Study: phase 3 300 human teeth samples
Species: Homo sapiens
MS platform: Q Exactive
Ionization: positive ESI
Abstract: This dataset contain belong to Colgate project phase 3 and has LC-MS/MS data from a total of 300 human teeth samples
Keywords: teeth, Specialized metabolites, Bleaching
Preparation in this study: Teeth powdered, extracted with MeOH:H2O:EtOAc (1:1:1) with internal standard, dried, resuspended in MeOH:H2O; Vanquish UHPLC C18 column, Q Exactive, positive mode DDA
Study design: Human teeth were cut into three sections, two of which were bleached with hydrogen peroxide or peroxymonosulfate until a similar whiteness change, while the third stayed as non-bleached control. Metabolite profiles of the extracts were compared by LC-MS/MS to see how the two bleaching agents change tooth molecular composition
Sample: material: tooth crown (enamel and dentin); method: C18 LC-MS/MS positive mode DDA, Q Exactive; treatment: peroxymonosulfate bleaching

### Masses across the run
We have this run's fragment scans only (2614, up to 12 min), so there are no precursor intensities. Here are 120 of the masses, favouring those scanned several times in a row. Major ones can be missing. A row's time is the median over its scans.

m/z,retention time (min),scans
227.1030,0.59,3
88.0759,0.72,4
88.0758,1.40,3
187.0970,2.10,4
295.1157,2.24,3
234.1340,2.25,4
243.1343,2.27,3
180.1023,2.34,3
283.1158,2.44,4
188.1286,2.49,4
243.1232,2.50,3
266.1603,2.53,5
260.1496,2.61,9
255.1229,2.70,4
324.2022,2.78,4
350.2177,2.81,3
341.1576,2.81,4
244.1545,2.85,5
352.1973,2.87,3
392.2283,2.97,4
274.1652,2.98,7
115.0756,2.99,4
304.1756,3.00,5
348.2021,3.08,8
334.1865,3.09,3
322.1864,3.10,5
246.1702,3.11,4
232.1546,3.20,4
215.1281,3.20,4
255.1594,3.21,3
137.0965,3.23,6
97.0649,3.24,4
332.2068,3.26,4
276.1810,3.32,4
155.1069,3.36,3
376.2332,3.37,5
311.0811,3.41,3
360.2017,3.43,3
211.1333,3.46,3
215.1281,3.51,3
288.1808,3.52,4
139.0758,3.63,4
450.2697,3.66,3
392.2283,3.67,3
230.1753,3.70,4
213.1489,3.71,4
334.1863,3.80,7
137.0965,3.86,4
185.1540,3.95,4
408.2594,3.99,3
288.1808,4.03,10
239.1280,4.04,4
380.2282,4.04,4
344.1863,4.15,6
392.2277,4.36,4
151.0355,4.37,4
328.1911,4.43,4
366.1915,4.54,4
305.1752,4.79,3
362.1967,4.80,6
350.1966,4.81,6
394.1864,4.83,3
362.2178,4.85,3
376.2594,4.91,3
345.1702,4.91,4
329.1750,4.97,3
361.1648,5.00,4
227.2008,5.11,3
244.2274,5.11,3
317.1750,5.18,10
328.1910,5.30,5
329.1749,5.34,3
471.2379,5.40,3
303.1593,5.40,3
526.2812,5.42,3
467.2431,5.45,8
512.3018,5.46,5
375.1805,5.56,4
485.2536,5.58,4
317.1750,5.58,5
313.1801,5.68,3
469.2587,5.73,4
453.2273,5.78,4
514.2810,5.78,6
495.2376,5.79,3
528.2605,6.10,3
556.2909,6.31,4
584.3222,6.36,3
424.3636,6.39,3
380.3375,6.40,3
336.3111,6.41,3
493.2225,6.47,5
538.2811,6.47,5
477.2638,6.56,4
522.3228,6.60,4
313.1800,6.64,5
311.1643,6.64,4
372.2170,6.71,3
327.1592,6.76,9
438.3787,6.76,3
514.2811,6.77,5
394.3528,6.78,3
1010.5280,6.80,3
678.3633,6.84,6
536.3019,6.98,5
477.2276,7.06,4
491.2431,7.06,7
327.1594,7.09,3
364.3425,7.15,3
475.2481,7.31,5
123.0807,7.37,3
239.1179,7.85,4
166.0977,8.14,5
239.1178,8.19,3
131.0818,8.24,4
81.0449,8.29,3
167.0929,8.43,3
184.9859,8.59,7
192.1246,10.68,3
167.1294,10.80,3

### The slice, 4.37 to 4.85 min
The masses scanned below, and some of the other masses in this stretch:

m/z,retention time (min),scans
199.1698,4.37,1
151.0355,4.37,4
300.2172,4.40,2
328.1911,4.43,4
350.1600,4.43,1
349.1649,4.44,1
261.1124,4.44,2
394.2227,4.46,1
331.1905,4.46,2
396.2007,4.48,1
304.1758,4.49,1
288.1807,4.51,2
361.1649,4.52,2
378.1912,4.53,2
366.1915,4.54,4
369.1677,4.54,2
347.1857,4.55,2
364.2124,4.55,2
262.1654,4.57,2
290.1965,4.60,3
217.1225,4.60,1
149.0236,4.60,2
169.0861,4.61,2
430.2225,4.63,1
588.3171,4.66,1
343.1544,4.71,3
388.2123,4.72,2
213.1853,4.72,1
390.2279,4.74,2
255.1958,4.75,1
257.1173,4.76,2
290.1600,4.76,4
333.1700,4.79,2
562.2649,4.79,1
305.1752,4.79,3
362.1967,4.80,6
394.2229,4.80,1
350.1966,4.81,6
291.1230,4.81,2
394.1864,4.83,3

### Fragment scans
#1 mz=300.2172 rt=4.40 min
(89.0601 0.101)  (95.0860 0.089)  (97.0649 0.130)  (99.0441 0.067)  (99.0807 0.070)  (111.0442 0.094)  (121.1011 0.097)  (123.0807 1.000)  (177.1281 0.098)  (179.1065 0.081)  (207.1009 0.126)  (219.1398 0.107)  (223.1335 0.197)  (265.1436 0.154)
Ion formula probably C16H30NO4+.
Annotated peaks:
- 223.1335 C13H19O3+
- 121.1011 C9H13+
- 111.0442 C6H7O2+
- 99.0807 C6H11O+
- 99.0441 C5H7O2+
- 97.0649 C6H9O+
- 95.0860 C7H11+

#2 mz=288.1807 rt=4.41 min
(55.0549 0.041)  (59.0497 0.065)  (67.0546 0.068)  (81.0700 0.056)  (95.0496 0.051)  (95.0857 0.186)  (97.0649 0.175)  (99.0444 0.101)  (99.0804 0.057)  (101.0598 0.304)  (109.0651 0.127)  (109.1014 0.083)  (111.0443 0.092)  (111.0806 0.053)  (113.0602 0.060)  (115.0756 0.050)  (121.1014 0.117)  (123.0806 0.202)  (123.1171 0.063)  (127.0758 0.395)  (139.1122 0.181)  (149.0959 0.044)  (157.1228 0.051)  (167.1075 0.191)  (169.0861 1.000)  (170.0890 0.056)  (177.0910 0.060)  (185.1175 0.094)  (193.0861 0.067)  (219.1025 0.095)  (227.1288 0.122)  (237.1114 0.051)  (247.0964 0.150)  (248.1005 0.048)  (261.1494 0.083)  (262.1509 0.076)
Ion C14H26NO5+, likely [M+NH4]+ of C14H22O5; structure open.
Annotated peaks:
- 227.1288 C12H19O4+ (loss of C2H7NO)
- 193.0861 C11H13O3+
- 185.1175 C10H17O3+
- 177.0910 C11H13O2+
- 169.0861 C9H13O3+
- 167.1075 C10H15O2+
- 157.1228 C9H17O2+
- 149.0959 C10H13O+
- 139.1122 C9H15O+
- 127.0758 C7H11O2+
- 123.1171 C9H15+
- 121.1014 C9H13+
- 115.0756 C6H11O2+
- 113.0602 C6H9O2+
- 111.0806 C7H11O+
- 111.0443 C6H7O2+
- 109.1014 C8H13+
- 109.0651 C7H9O+
- 101.0598 C5H9O2+
- 99.0804 C6H11O+
- 99.0444 C5H7O2+
- 97.0649 C6H9O+
- 95.0857 C7H11+
- 95.0496 C6H7O+
- 81.0700 C6H9+
- 67.0546 C5H7+
- 59.0497 C3H7O+
- 55.0549 C4H7+

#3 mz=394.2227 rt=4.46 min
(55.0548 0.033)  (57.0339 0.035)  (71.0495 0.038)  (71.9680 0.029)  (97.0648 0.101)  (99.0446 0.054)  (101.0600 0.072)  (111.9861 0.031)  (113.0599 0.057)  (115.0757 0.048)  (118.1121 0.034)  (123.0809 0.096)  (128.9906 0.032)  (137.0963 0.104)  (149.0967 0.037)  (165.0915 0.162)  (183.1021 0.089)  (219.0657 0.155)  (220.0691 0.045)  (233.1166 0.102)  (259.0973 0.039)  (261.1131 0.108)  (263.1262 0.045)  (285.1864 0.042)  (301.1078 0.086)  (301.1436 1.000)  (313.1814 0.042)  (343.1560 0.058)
Ion C21H32NO6+, likely [M+NH4]+ of C21H28O6; structure open.
Annotated peaks:
- 313.1814 C20H25O3+
- 301.1436 C18H21O4+
- 285.1864 C19H25O2+
- 261.1131 C15H17O4+
- 219.0657 C12H11O4+
- 183.1021 C10H15O3+
- 165.0915 C10H13O2+
- 137.0963 C9H13O+
- 115.0757 C6H11O2+
- 113.0599 C6H9O2+
- 101.0600 C5H9O2+
- 99.0446 C5H7O2+
- 97.0648 C6H9O+

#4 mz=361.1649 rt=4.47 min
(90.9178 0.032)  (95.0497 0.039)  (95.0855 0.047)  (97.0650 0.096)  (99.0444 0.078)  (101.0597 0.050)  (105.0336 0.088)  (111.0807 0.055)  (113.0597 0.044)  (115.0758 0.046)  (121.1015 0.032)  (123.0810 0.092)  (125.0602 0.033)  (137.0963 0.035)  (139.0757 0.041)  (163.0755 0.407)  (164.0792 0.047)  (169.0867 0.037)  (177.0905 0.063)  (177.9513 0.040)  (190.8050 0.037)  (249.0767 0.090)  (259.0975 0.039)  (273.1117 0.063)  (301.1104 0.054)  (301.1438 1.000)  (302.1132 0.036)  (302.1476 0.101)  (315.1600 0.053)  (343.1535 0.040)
The ion is C20H25O6+.
Annotated peaks:
- 315.1600 C19H23O4+ (loss of CH2O2)
- 301.1438 C18H21O4+ (loss of C2H4O2)
- 249.0767 C13H13O5+
- 177.0905 C11H13O2+
- 163.0755 C10H11O2+
- 139.0757 C8H11O2+
- 115.0758 C6H11O2+
- 113.0597 C6H9O2+
- 111.0807 C7H11O+
- 105.0336 C7H5O+
- 101.0597 C5H9O2+
- 99.0444 C5H7O2+
- 97.0650 C6H9O+
- 95.0855 C7H11+

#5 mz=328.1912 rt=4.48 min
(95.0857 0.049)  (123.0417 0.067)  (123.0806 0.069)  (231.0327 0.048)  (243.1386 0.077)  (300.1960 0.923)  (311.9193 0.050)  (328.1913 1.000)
The ion is C20H26NO3+. This scan alone may not settle the call.
Annotated peaks:
- 328.1913 C20H26NO3+ precursor
- 300.1960 C19H26NO2+ (loss of CO)
- 243.1386 C16H19O2+ (loss of C4H7NO)
- 95.0857 C7H11+

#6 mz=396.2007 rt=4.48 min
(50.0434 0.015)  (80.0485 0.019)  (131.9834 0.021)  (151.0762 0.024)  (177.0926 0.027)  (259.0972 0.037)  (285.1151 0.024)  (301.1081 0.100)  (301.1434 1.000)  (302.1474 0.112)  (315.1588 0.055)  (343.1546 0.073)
Tentative formulas, best first: C20H30NO7+, score 0.12.

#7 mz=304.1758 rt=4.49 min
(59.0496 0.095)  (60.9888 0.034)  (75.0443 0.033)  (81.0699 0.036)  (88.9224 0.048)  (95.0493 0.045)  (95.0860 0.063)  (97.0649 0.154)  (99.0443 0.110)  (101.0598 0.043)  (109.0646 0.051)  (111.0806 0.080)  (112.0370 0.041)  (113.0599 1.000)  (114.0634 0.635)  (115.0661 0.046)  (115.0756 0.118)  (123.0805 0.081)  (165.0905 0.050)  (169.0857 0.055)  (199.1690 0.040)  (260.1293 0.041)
Ion C14H26NO6+, likely [M+NH4]+ of C14H22O6; structure open.
Annotated peaks:
- 169.0857 C9H13O3+
- 165.0905 C10H13O2+
- 115.0756 C6H11O2+
- 113.0599 C6H9O2+
- 111.0806 C7H11O+
- 109.0646 C7H9O+
- 101.0598 C5H9O2+
- 99.0443 C5H7O2+
- 97.0649 C6H9O+
- 95.0860 C7H11+
- 95.0493 C6H7O+
- 59.0496 C3H7O+
Ranked candidates for C14H22O6 [M+NH4]+:
- CC1(C)OCC(C2OC3OC(C)(C)OC3C23CCO3)O1, p=19%
- CC1(C)OCC(C2(C)OC3OC(C)(C)OC3C23CO3)O1, p=5%
- not listed, p=76%

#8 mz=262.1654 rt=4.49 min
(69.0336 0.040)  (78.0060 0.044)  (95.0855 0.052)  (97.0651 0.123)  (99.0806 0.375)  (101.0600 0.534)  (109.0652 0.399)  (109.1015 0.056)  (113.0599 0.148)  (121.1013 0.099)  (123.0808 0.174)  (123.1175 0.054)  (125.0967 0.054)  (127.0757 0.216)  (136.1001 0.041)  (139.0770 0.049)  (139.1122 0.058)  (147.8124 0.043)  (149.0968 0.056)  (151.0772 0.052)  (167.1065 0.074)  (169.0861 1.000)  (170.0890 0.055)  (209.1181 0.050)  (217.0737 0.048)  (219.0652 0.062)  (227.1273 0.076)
Ion C12H24NO5+, likely [M+NH4]+ of C12H20O5; structure open.
Annotated peaks:
- 227.1273 C12H19O4+ (loss of H2O + NH3)
- 209.1181 C12H17O3+ (loss of 2 H2O + NH3)
- 169.0861 C9H13O3+
- 167.1065 C10H15O2+
- 149.0968 C10H13O+
- 139.1122 C9H15O+
- 127.0757 C7H11O2+
- 125.0967 C8H13O+
- 123.1175 C9H15+
- 121.1013 C9H13+
- 113.0599 C6H9O2+
- 109.1015 C8H13+
- 109.0652 C7H9O+
- 101.0600 C5H9O2+
- 99.0806 C6H11O+
- 97.0651 C6H9O+
- 95.0855 C7H11+
- 69.0336 C4H5O+

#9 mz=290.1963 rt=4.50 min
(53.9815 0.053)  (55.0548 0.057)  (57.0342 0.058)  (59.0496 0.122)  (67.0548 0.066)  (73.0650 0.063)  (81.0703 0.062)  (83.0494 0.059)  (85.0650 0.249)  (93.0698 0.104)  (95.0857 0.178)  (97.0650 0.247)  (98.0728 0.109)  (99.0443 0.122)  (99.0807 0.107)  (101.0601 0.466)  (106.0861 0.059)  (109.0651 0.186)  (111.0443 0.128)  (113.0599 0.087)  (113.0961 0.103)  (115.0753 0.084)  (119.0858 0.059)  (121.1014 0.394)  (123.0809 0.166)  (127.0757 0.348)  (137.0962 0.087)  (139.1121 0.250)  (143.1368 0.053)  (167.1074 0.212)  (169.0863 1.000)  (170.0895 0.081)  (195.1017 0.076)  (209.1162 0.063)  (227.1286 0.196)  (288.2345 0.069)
Ion C14H28NO5+, likely [M+NH4]+ of C14H24O5; structure open.
Annotated peaks:
- 227.1286 C12H19O4+
- 195.1017 C11H15O3+
- 139.1121 C9H15O+
- 137.0962 C9H13O+
- 127.0757 C7H11O2+
- 121.1014 C9H13+
- 119.0858 C9H11+
- 115.0753 C6H11O2+
- 113.0961 C7H13O+
- 113.0599 C6H9O2+
- 111.0443 C6H7O2+
- 109.0651 C7H9O+
- 101.0601 C5H9O2+
- 99.0807 C6H11O+
- 99.0443 C5H7O2+
- 97.0650 C6H9O+
- 95.0857 C7H11+
- 93.0698 C7H9+
- 85.0650 C5H9O+
- 83.0494 C5H7O+
- 81.0703 C6H9+
- 73.0650 C4H9O+
- 67.0548 C5H7+
- 59.0496 C3H7O+
- 57.0342 C3H5O+
- 55.0548 C4H7+

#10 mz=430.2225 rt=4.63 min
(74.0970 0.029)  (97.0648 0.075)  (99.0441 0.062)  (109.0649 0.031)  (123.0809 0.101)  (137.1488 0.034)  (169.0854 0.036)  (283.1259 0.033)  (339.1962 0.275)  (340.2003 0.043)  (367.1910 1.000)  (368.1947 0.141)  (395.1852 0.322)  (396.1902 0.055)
Mass differences fit H2O + NH3 to 395.1852. Low-mass fragments fit 99.0441 C5H7O2+, 97.0648 C6H9O+.

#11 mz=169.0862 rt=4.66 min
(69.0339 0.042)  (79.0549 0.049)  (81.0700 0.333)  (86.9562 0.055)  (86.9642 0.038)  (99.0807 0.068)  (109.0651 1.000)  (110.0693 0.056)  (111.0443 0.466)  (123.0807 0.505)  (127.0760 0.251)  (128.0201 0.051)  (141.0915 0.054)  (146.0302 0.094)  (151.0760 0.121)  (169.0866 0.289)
The ion is C9H13O3+.
Annotated peaks:
- 169.0866 C9H13O3+ precursor
- 151.0760 C9H11O2+ (loss of H2O)
- 141.0915 C8H13O2+ (loss of CO)
- 127.0760 C7H11O2+ (loss of C2H2O)
- 111.0443 C6H7O2+ (loss of C3H6O)
- 109.0651 C7H9O+ (loss of C2H4O2)
- 99.0807 C6H11O+ (loss of C3H2O2)
- 81.0700 C6H9+ (loss of C3H4O3)
- 79.0549 C6H7+ (loss of C3H6O3)
- 69.0339 C4H5O+

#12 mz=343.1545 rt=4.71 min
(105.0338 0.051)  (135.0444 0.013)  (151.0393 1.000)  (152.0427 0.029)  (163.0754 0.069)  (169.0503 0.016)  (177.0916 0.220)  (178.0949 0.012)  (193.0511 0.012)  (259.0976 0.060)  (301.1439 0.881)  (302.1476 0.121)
The ion is C20H23O5+. Class: Benzene and substituted derivatives.
Annotated peaks:
- 301.1439 C18H21O4+ (loss of C2H2O)
- 259.0976 C15H15O4+ (loss of C5H8O)
- 177.0916 C11H13O2+
- 163.0754 C10H11O2+
- 151.0393 C8H7O3+
- 105.0338 C7H5O+

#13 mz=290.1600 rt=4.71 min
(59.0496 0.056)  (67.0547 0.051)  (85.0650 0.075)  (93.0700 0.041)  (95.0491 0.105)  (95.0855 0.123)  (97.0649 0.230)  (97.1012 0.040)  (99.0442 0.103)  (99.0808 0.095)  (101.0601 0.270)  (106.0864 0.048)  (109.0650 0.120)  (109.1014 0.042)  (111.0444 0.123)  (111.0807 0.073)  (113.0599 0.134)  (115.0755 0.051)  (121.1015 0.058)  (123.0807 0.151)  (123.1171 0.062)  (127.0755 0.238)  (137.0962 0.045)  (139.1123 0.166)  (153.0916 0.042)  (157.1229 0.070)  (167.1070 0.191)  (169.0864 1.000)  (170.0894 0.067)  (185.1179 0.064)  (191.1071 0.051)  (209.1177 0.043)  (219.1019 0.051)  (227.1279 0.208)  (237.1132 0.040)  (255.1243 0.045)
Ion C13H24NO6+, likely [M+NH4]+ of C13H20O6; structure open.
Annotated peaks:
- 255.1243 C13H19O5+ (loss of H2O + NH3)
- 237.1132 C13H17O4+ (loss of 2 H2O + NH3)
- 227.1279 C12H19O4+ (loss of CH5NO2)
- 219.1019 C13H15O3+
- 209.1177 C12H17O3+
- 191.1071 C12H15O2+
- 185.1179 C10H17O3+
- 169.0864 C9H13O3+
- 167.1070 C10H15O2+
- 157.1229 C9H17O2+
- 153.0916 C9H13O2+
- 139.1123 C9H15O+
- 137.0962 C9H13O+
- 127.0755 C7H11O2+
- 123.1171 C9H15+
- 121.1015 C9H13+
- 115.0755 C6H11O2+
- 113.0599 C6H9O2+
- 111.0807 C7H11O+
- 111.0444 C6H7O2+
- 109.1014 C8H13+
- 109.0650 C7H9O+
- 101.0601 C5H9O2+
- 99.0808 C6H11O+
- 99.0442 C5H7O2+
- 97.1012 C7H13+
- 97.0649 C6H9O+
- 95.0855 C7H11+
- 95.0491 C6H7O+
- 93.0700 C7H9+
- 85.0650 C5H9O+
- 67.0547 C5H7+
- 59.0496 C3H7O+

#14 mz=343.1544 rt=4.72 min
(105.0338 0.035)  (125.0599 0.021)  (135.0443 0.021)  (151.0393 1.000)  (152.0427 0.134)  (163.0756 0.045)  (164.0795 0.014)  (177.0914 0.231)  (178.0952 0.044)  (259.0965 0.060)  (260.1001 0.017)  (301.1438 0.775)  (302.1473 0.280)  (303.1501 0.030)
The ion is C20H23O5+.
Annotated peaks:
- 301.1438 C18H21O4+ (loss of C2H2O)
- 259.0965 C15H15O4+ (loss of C5H8O)
- 177.0914 C11H13O2+
- 163.0756 C10H11O2+
- 151.0393 C8H7O3+

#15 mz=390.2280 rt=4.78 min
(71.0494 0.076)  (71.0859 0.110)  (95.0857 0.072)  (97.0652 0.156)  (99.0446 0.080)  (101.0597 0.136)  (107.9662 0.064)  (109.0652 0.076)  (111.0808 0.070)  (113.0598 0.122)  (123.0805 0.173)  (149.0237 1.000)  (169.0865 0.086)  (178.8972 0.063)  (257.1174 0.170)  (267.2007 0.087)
The ion is C22H32NO5+.
Annotated peaks:
- 257.1174 C16H17O3+
- 169.0865 C9H13O3+
- 149.0237 C8H5O3+
- 113.0598 C6H9O2+
- 111.0808 C7H11O+
- 109.0652 C7H9O+
- 101.0597 C5H9O2+
- 99.0446 C5H7O2+
- 97.0652 C6H9O+
- 95.0857 C7H11+
- 71.0859 C5H11+
- 71.0494 C4H7O+

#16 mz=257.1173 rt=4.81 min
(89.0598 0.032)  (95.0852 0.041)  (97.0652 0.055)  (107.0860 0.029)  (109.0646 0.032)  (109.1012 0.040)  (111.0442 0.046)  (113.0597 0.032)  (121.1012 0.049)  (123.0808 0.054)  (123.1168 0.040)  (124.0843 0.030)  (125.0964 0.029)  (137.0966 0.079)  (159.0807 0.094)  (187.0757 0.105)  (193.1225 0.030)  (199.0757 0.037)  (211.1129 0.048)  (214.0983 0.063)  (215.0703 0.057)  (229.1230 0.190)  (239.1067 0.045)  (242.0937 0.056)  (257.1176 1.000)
The ion is C16H17O3+.
Annotated peaks:
- 257.1176 C16H17O3+ precursor
- 242.0937 C15H14O3+•
- 239.1067 C16H15O2+ (loss of H2O)
- 229.1230 C15H17O2+ (loss of CO)
- 215.0703 C13H11O3+ (loss of C3H6)
- 211.1129 C15H15O+ (loss of CH2O2)
- 199.0757 C13H11O2+ (loss of C3H6O)
- 187.0757 C12H11O2+ (loss of C4H6O)
- 159.0807 C11H11O+ (loss of C5H6O2)
- 137.0966 C9H13O+
- 125.0964 C8H13O+
- 121.1012 C9H13+
- 113.0597 C6H9O2+
- 111.0442 C6H7O2+
- 109.1012 C8H13+
- 109.0646 C7H9O+
- 107.0860 C8H11+
- 97.0652 C6H9O+
- 95.0852 C7H11+

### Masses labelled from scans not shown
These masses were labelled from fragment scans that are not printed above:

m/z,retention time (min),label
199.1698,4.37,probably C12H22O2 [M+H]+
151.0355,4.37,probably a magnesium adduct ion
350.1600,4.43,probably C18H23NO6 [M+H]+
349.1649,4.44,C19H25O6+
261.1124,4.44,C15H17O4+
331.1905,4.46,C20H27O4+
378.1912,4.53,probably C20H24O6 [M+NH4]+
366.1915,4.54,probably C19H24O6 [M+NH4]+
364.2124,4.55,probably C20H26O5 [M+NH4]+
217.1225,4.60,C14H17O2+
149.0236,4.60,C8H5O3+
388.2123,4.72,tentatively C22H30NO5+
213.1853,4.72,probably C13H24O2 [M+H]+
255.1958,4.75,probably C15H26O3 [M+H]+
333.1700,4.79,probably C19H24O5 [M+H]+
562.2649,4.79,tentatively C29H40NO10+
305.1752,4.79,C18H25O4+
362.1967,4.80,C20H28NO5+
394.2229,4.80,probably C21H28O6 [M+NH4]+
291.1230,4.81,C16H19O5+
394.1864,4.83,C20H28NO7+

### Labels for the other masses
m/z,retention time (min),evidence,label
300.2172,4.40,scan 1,tentatively C16H30NO4+
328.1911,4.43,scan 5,probably C20H26NO3+
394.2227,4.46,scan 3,probably C21H28O6 [M+NH4]+
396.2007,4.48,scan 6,unlabelled
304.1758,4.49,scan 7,probably C14H22O6 [M+NH4]+
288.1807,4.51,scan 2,"probably C14H22O5 [M+NH4]+, in a PEG-type series, so probably a contaminant"
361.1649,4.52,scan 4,C20H25O6+
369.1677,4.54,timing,probably [M+Na]+ of the molecule that gives 364.2124 (C20H26O5)
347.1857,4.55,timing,probably [M+H]+ of the molecule that gives 364.2124 (C20H26O5)
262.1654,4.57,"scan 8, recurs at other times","probably C12H20O5 [M+NH4]+ (perhaps background, or a peak's tail)"
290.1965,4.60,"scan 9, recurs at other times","probably C14H24O5 [M+NH4]+ (perhaps background, or a peak's tail)"
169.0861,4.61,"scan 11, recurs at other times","C9H13O3+ (perhaps background, or a peak's tail)"
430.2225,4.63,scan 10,unlabelled
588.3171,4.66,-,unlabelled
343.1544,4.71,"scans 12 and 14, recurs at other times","C20H23O5+ (perhaps background, or a peak's tail)"
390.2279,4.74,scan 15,C22H32NO5+
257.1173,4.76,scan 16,C16H17O3+
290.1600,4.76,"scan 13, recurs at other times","probably C13H20O6 [M+NH4]+ (perhaps background, or a peak's tail)"
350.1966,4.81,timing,probably [M+NH4]+ of the molecule that gives 333.1700 (C19H24O5)

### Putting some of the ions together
- At 4.55 min, 3 masses probably come from one molecule, C20H26O5: 364.2124 [M+NH4]+, 347.1857 [M+H]+ and 369.1677 [M+Na]+.
- At 4.79 min, 2 masses probably come from one molecule, C19H24O5: 333.1700 [M+H]+ and 350.1966 [M+NH4]+.